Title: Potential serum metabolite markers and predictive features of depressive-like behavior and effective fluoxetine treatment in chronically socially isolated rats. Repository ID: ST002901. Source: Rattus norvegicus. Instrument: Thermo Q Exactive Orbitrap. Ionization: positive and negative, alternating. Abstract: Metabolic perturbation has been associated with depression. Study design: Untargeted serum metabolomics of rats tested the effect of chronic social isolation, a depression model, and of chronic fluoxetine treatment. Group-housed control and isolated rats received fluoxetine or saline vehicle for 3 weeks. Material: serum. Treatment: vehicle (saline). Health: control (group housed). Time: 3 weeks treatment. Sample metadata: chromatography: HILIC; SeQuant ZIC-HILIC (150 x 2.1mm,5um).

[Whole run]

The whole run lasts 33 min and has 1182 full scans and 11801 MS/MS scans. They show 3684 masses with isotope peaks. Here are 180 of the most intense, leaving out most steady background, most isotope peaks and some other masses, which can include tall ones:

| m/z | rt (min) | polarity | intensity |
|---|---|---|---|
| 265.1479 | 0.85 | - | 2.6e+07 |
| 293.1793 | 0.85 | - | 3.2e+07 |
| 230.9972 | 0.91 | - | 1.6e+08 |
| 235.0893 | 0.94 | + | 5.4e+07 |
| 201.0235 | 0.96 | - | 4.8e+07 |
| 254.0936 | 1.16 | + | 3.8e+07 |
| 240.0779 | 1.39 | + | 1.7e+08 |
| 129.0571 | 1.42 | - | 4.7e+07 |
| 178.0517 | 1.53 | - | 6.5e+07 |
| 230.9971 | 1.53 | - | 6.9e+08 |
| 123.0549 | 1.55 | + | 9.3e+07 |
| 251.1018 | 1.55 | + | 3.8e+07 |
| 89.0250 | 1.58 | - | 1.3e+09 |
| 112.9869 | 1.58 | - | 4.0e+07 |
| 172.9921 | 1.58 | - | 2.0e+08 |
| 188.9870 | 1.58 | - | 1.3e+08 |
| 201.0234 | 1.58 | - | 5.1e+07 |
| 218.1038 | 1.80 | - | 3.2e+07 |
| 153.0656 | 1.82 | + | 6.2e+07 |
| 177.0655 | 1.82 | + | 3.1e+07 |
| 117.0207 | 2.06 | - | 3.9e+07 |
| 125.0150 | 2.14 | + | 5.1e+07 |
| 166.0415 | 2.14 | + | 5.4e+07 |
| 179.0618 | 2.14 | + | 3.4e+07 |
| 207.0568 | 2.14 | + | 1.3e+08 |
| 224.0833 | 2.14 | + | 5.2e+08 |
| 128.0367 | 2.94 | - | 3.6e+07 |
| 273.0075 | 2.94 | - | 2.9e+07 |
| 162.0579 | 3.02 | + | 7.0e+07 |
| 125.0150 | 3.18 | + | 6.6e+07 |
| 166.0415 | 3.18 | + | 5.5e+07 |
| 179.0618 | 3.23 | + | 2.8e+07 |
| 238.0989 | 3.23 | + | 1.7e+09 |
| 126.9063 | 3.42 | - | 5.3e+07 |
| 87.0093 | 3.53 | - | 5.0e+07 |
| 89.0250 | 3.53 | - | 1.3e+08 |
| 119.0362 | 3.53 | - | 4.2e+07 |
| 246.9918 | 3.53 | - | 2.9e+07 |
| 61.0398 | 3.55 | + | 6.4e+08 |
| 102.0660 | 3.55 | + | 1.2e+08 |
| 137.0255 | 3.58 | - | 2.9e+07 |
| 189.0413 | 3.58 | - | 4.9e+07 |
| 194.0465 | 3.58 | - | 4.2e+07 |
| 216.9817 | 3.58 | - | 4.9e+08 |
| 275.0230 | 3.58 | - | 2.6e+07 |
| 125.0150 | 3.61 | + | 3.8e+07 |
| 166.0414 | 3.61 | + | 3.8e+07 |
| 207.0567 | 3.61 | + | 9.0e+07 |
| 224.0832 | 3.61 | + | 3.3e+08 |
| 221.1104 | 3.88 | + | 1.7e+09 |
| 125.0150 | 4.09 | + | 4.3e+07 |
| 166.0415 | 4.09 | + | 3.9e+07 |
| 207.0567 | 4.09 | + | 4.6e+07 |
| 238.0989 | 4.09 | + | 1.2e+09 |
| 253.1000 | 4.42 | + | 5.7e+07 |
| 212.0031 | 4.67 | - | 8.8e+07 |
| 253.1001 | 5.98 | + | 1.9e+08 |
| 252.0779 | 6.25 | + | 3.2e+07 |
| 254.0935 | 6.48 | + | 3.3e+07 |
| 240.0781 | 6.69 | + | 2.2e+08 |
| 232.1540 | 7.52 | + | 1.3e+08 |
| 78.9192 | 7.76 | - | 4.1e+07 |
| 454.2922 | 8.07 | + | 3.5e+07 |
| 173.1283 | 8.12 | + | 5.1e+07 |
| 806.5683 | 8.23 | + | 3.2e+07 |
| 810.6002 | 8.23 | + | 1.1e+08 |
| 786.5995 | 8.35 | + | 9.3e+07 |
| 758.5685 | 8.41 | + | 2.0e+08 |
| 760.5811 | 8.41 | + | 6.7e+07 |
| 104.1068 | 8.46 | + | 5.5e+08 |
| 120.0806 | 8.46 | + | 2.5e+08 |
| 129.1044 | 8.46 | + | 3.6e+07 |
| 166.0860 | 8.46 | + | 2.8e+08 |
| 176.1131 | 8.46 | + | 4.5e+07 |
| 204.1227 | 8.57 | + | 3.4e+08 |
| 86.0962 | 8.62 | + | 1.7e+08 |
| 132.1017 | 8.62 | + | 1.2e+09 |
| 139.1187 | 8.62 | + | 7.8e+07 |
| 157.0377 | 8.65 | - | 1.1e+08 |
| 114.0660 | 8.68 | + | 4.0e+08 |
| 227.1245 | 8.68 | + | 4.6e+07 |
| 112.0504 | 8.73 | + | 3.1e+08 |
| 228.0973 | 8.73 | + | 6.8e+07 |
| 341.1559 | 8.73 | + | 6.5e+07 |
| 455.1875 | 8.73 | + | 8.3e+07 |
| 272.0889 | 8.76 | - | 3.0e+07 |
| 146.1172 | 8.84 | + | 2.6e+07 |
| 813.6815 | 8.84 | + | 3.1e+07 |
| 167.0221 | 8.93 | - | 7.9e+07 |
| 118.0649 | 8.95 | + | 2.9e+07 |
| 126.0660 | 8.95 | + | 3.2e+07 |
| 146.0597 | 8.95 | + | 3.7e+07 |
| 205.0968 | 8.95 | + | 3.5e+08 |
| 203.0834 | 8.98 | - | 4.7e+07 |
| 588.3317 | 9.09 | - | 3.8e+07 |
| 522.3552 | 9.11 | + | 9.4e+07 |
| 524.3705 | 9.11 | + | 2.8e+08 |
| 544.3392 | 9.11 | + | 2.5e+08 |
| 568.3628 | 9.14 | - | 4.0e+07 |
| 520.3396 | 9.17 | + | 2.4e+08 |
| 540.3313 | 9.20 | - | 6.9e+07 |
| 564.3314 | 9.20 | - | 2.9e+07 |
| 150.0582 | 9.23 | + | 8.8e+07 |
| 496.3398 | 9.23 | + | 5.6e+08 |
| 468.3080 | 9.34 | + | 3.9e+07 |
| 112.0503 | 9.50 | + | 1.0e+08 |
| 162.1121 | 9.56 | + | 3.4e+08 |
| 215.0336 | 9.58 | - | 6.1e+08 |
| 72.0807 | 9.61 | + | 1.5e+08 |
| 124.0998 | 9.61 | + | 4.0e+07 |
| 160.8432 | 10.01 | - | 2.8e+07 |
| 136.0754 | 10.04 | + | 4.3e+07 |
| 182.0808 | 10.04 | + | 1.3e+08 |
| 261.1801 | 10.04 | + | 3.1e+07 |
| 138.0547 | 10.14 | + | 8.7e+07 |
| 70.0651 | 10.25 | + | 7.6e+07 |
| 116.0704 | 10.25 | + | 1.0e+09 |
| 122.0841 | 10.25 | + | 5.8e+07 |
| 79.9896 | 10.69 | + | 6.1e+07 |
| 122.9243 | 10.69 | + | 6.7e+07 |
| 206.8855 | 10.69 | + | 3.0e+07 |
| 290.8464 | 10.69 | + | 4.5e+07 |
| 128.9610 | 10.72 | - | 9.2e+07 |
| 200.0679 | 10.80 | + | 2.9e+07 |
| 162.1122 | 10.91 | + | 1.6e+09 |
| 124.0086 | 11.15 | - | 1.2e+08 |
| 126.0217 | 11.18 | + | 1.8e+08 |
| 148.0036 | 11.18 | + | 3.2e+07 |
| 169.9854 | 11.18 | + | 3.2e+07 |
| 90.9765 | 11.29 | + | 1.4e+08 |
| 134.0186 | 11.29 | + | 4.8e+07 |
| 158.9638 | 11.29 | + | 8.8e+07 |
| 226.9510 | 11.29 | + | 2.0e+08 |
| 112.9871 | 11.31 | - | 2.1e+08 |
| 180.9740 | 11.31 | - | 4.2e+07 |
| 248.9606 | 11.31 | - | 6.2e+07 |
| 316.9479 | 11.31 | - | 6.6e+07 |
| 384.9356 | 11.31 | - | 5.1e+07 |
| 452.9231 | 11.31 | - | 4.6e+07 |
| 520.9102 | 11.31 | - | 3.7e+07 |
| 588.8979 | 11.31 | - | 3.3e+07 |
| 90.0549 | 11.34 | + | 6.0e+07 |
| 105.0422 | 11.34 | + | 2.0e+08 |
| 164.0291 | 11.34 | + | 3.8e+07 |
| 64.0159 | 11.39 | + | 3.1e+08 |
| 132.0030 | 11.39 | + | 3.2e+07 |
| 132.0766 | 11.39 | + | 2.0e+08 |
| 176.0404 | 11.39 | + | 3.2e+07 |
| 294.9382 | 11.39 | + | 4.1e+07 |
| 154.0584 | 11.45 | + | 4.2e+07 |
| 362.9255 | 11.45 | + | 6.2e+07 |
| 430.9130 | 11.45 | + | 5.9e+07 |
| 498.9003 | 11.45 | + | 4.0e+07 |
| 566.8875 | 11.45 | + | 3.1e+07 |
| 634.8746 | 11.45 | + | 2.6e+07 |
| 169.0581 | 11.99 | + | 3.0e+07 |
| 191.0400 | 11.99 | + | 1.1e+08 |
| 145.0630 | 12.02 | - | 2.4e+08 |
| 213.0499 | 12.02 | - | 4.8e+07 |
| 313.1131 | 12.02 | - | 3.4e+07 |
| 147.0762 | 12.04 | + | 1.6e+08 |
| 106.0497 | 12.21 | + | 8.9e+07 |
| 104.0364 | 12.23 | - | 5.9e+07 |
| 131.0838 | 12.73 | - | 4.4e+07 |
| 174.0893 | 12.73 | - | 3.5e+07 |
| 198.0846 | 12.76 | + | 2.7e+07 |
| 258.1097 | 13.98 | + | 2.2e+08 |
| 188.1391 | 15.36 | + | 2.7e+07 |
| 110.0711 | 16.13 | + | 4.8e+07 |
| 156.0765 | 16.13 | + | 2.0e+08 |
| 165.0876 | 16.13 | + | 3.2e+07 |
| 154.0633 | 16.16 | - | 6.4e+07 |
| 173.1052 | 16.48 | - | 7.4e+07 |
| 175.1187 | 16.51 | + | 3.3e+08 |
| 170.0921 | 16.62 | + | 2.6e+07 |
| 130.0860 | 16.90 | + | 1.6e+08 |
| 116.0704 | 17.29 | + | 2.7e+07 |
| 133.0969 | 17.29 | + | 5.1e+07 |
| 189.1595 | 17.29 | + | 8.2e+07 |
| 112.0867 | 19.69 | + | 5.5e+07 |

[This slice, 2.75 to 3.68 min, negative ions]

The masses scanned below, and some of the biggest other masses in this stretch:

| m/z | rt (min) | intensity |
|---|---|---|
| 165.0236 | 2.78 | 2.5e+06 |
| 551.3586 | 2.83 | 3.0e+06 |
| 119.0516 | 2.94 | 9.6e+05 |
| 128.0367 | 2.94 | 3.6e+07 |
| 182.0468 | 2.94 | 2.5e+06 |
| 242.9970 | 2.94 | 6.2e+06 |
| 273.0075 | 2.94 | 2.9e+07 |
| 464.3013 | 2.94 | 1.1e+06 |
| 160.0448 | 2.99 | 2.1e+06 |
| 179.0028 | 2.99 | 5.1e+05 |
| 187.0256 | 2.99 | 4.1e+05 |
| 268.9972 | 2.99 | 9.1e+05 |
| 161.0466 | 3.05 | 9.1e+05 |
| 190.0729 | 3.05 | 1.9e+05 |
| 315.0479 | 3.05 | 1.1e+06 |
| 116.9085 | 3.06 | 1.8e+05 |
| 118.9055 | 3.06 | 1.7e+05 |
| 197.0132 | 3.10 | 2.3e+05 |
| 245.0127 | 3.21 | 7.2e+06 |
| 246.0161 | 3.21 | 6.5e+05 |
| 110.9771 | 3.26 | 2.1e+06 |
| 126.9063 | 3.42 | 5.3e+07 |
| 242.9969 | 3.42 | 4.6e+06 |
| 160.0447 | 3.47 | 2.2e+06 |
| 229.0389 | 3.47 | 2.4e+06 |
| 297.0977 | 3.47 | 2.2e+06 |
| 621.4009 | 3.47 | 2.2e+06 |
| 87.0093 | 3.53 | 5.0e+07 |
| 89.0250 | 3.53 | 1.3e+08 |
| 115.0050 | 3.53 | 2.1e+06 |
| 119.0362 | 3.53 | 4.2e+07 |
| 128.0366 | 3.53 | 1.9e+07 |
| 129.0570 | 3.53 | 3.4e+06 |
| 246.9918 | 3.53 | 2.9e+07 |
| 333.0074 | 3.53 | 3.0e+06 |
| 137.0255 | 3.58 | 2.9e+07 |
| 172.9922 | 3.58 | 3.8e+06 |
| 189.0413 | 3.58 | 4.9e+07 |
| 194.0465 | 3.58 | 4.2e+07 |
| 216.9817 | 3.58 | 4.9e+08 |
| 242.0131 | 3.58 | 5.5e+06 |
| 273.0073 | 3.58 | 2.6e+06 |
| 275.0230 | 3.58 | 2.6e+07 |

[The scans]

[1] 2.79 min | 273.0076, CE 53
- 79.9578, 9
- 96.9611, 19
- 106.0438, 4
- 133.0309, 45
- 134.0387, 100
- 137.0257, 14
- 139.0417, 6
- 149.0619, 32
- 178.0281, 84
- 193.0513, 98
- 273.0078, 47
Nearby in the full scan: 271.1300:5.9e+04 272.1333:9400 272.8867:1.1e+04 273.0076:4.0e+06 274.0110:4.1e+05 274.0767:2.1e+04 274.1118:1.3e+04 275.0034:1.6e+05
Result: Tentatively ferulic acid 4-sulfate, COc1cc(C=CC(=O)O)ccc1OS(=O)(=O)O (C10H10O7S, [M-H]-). Class: Cinnamic acids and derivatives.
Peaks: 96.9611 HO4S- (loss of C10H8O3); 133.0309 C8H5O2- (loss of C2H4O5S); 134.0387 C8H6O2-•; 137.0257 C7H5O3- (loss of C3H4O4S); 149.0619 C9H9O2- (loss of CO5S); 178.0281 C9H6O4-•; 193.0513 C10H9O4- (loss of SO3); 273.0078 C10H9O7S- precursor
Candidates for C10H10O7S [M-H]-, with the chance of each: ferulic acid 4-sulfate, COc1cc(C=CC(=O)O)ccc1OS(=O)(=O)O 56%; Isoferulic acid 3-sulfate, COc1ccc(C=CC(=O)O)cc1OS(=O)(=O)O 9%; something else 35%

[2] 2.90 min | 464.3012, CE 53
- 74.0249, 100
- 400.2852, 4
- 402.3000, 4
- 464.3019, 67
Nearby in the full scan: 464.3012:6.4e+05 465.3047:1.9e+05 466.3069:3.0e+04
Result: [M-H]-, C26H43NO6, CC(CCC(=O)NCC(=O)O)C1CCC2C3C(O)CC4CC(O)CCC4(C)C3CC(O)C12C, glycocholic acid [level 2]. (Lipids and lipid-like molecules / Steroids and steroid derivatives).
Peaks: 74.0249 C2H4NO2- glycinate; 464.3019 C26H42NO6- precursor

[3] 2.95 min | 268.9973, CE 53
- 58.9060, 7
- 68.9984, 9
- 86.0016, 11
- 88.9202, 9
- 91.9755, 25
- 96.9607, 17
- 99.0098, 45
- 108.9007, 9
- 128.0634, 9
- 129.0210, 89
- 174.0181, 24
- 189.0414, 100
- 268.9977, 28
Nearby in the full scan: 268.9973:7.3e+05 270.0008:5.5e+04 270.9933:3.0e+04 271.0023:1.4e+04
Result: C7H9O9S-; most likely C7H10O9S as [M-H]-. No structure assigned.
Peaks: 68.9984 C3HO2- (loss of C4H8O7S); 96.9607 HO4S- (loss of C7H8O5); 99.0098 C4H3O3- (loss of C3H6O6S); 174.0181 C6H6O6-•; 189.0414 C7H9O6- (loss of SO3); 268.9977 C7H9O9S- precursor
Candidates for C7H10O9S [M-H]-, with the chance of each: COC1=C(OS(=O)(=O)O)C(=O)OC1C(O)CO (in silico) 13%; COC1=C(OS(=O)(=O)O)C(C(O)CO)OC1=O (in silico) 8%; something else 79%

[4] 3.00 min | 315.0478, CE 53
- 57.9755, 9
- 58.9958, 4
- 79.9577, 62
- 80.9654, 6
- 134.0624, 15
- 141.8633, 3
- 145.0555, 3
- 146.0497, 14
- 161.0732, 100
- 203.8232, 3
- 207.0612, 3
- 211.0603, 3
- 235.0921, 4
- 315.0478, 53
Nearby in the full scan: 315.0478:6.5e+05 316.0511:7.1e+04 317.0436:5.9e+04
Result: Tentative composition C12H15N2O4S2-.
Peaks: 57.9755 CNS-; 80.9654 HO3S-; 134.0624 C8H8NO- (loss of C4H7NO3S2); 146.0497 C8H6N2O-•; 161.0732 C9H9N2O- (loss of C3H6O3S2); 235.0921 C12H15N2OS- (loss of SO3); 315.0478 C12H15N2O4S2- precursor
Candidates for C12H16N2O4S2 [M-H]-, with the chance of each: Cc1ccc(OS(=O)(=O)O)c(C)c1NC1=NCCCS1 (in silico) 14%; something else 86%

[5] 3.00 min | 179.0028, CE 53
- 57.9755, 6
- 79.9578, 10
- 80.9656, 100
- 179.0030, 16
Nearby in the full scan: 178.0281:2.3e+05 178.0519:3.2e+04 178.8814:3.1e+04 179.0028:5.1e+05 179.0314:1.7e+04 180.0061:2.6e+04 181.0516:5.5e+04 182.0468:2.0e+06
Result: Likely inorganic or metal-containing ion.

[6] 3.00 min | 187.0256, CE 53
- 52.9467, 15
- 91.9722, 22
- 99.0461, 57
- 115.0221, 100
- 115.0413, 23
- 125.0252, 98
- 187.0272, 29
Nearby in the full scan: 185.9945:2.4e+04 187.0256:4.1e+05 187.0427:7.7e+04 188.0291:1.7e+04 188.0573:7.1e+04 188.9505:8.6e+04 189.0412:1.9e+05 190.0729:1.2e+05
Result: No confident match or formula.

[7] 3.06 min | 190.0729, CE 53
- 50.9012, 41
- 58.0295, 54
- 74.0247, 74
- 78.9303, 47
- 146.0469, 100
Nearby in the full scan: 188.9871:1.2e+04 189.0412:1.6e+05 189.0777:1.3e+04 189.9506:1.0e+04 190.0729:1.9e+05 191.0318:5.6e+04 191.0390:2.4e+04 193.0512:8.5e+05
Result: Tentative composition C8H8N5O-. This scan alone may not settle the call.

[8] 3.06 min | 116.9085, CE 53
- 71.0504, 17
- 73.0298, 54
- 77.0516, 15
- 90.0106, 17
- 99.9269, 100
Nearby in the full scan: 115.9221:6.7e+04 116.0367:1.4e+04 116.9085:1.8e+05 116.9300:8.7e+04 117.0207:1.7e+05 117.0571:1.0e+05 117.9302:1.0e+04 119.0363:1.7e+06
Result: Unknown. The spectrum may be mixed.

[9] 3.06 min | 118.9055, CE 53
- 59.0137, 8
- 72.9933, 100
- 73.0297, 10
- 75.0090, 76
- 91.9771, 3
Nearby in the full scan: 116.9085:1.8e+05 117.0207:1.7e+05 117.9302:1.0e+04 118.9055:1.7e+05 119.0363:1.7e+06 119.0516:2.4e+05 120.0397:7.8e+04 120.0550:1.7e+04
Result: No annotation. The spectrum may be mixed.

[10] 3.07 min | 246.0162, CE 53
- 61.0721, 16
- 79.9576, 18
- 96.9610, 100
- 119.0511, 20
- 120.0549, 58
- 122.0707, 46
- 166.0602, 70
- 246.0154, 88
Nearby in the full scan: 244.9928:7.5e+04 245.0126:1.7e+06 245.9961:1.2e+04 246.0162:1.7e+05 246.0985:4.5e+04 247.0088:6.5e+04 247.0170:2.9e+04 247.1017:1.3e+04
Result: Tentative composition C9H9O6S-. What was isolated is the M+1 isotope of that ion.

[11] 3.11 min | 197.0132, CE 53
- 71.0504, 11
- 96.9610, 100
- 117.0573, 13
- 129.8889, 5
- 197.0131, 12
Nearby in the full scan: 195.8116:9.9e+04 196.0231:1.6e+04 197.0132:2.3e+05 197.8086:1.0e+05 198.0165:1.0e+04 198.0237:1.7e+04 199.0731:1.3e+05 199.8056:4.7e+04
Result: Likely inorganic or metal-containing ion.

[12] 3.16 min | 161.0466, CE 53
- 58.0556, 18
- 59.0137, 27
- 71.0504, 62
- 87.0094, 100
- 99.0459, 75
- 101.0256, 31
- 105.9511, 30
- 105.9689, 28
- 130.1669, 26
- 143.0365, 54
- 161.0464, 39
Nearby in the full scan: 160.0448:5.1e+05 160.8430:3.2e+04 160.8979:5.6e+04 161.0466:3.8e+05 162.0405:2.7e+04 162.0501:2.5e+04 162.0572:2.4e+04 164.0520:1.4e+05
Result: Neutral losses: H2O to 143.0365, C2H4O2 to 101.0256.

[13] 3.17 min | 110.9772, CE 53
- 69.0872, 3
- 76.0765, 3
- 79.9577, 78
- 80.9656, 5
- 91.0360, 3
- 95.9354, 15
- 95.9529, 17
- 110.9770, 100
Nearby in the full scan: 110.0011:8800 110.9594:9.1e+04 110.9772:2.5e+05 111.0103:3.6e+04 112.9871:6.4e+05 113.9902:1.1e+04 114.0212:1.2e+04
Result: Likely inorganic or metal-containing ion.

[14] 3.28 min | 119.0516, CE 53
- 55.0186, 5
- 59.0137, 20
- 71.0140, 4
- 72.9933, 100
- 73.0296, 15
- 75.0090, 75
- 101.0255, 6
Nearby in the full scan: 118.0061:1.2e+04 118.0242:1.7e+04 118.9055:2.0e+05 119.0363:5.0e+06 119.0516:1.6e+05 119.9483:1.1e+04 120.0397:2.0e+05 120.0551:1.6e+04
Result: Not annotated. The spectrum may be mixed.

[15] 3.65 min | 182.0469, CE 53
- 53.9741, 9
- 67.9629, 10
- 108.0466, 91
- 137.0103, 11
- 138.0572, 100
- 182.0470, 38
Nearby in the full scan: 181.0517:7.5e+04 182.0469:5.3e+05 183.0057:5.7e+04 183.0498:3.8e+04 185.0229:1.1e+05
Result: Neutral losses: CO2 to 138.0572, C2H2O3 to 108.0466.

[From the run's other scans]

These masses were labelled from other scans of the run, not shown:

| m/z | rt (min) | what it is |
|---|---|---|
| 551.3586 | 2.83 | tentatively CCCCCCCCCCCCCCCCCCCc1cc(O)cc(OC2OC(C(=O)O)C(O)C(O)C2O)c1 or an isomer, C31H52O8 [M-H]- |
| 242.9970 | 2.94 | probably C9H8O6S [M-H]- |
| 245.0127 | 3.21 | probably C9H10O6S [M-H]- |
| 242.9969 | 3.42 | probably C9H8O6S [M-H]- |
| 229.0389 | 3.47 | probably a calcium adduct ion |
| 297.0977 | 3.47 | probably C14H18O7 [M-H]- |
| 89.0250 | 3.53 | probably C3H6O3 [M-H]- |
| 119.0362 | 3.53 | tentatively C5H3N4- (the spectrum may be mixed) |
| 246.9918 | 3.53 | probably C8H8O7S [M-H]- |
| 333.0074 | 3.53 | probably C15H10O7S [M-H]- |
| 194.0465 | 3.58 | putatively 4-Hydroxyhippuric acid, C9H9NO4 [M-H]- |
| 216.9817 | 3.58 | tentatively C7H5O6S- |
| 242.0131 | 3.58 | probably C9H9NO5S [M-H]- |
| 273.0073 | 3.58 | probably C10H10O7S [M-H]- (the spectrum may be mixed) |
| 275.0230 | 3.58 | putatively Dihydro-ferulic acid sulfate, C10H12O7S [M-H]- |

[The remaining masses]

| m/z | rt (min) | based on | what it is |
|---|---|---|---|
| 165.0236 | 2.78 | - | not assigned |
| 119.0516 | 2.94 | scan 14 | not assigned |
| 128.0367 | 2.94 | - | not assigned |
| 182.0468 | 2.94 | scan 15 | not assigned |
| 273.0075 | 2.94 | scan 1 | tentatively ferulic acid 4-sulfate, C10H10O7S [M-H]- |
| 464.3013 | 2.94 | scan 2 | putatively glycocholic acid, C26H43NO6 [M-H]- |
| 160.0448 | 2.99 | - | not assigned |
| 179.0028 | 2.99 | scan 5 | probably an inorganic or metal-containing ion |
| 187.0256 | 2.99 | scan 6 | not assigned |
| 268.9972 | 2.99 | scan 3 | probably C7H10O9S [M-H]- |
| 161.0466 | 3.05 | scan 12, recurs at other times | not assigned (perhaps background, or a peak's tail) |
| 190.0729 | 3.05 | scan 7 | tentatively C8H8N5O- |
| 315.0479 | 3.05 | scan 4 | tentatively C12H15N2O4S2- |
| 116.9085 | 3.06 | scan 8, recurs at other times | not assigned (perhaps background, or a peak's tail) |
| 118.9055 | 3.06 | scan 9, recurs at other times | not assigned (perhaps background, or a peak's tail) |
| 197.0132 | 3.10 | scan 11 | probably an inorganic or metal-containing ion |
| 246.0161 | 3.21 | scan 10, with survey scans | probably an isotope peak of 245.0127 |
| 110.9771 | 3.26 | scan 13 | probably an inorganic or metal-containing ion |
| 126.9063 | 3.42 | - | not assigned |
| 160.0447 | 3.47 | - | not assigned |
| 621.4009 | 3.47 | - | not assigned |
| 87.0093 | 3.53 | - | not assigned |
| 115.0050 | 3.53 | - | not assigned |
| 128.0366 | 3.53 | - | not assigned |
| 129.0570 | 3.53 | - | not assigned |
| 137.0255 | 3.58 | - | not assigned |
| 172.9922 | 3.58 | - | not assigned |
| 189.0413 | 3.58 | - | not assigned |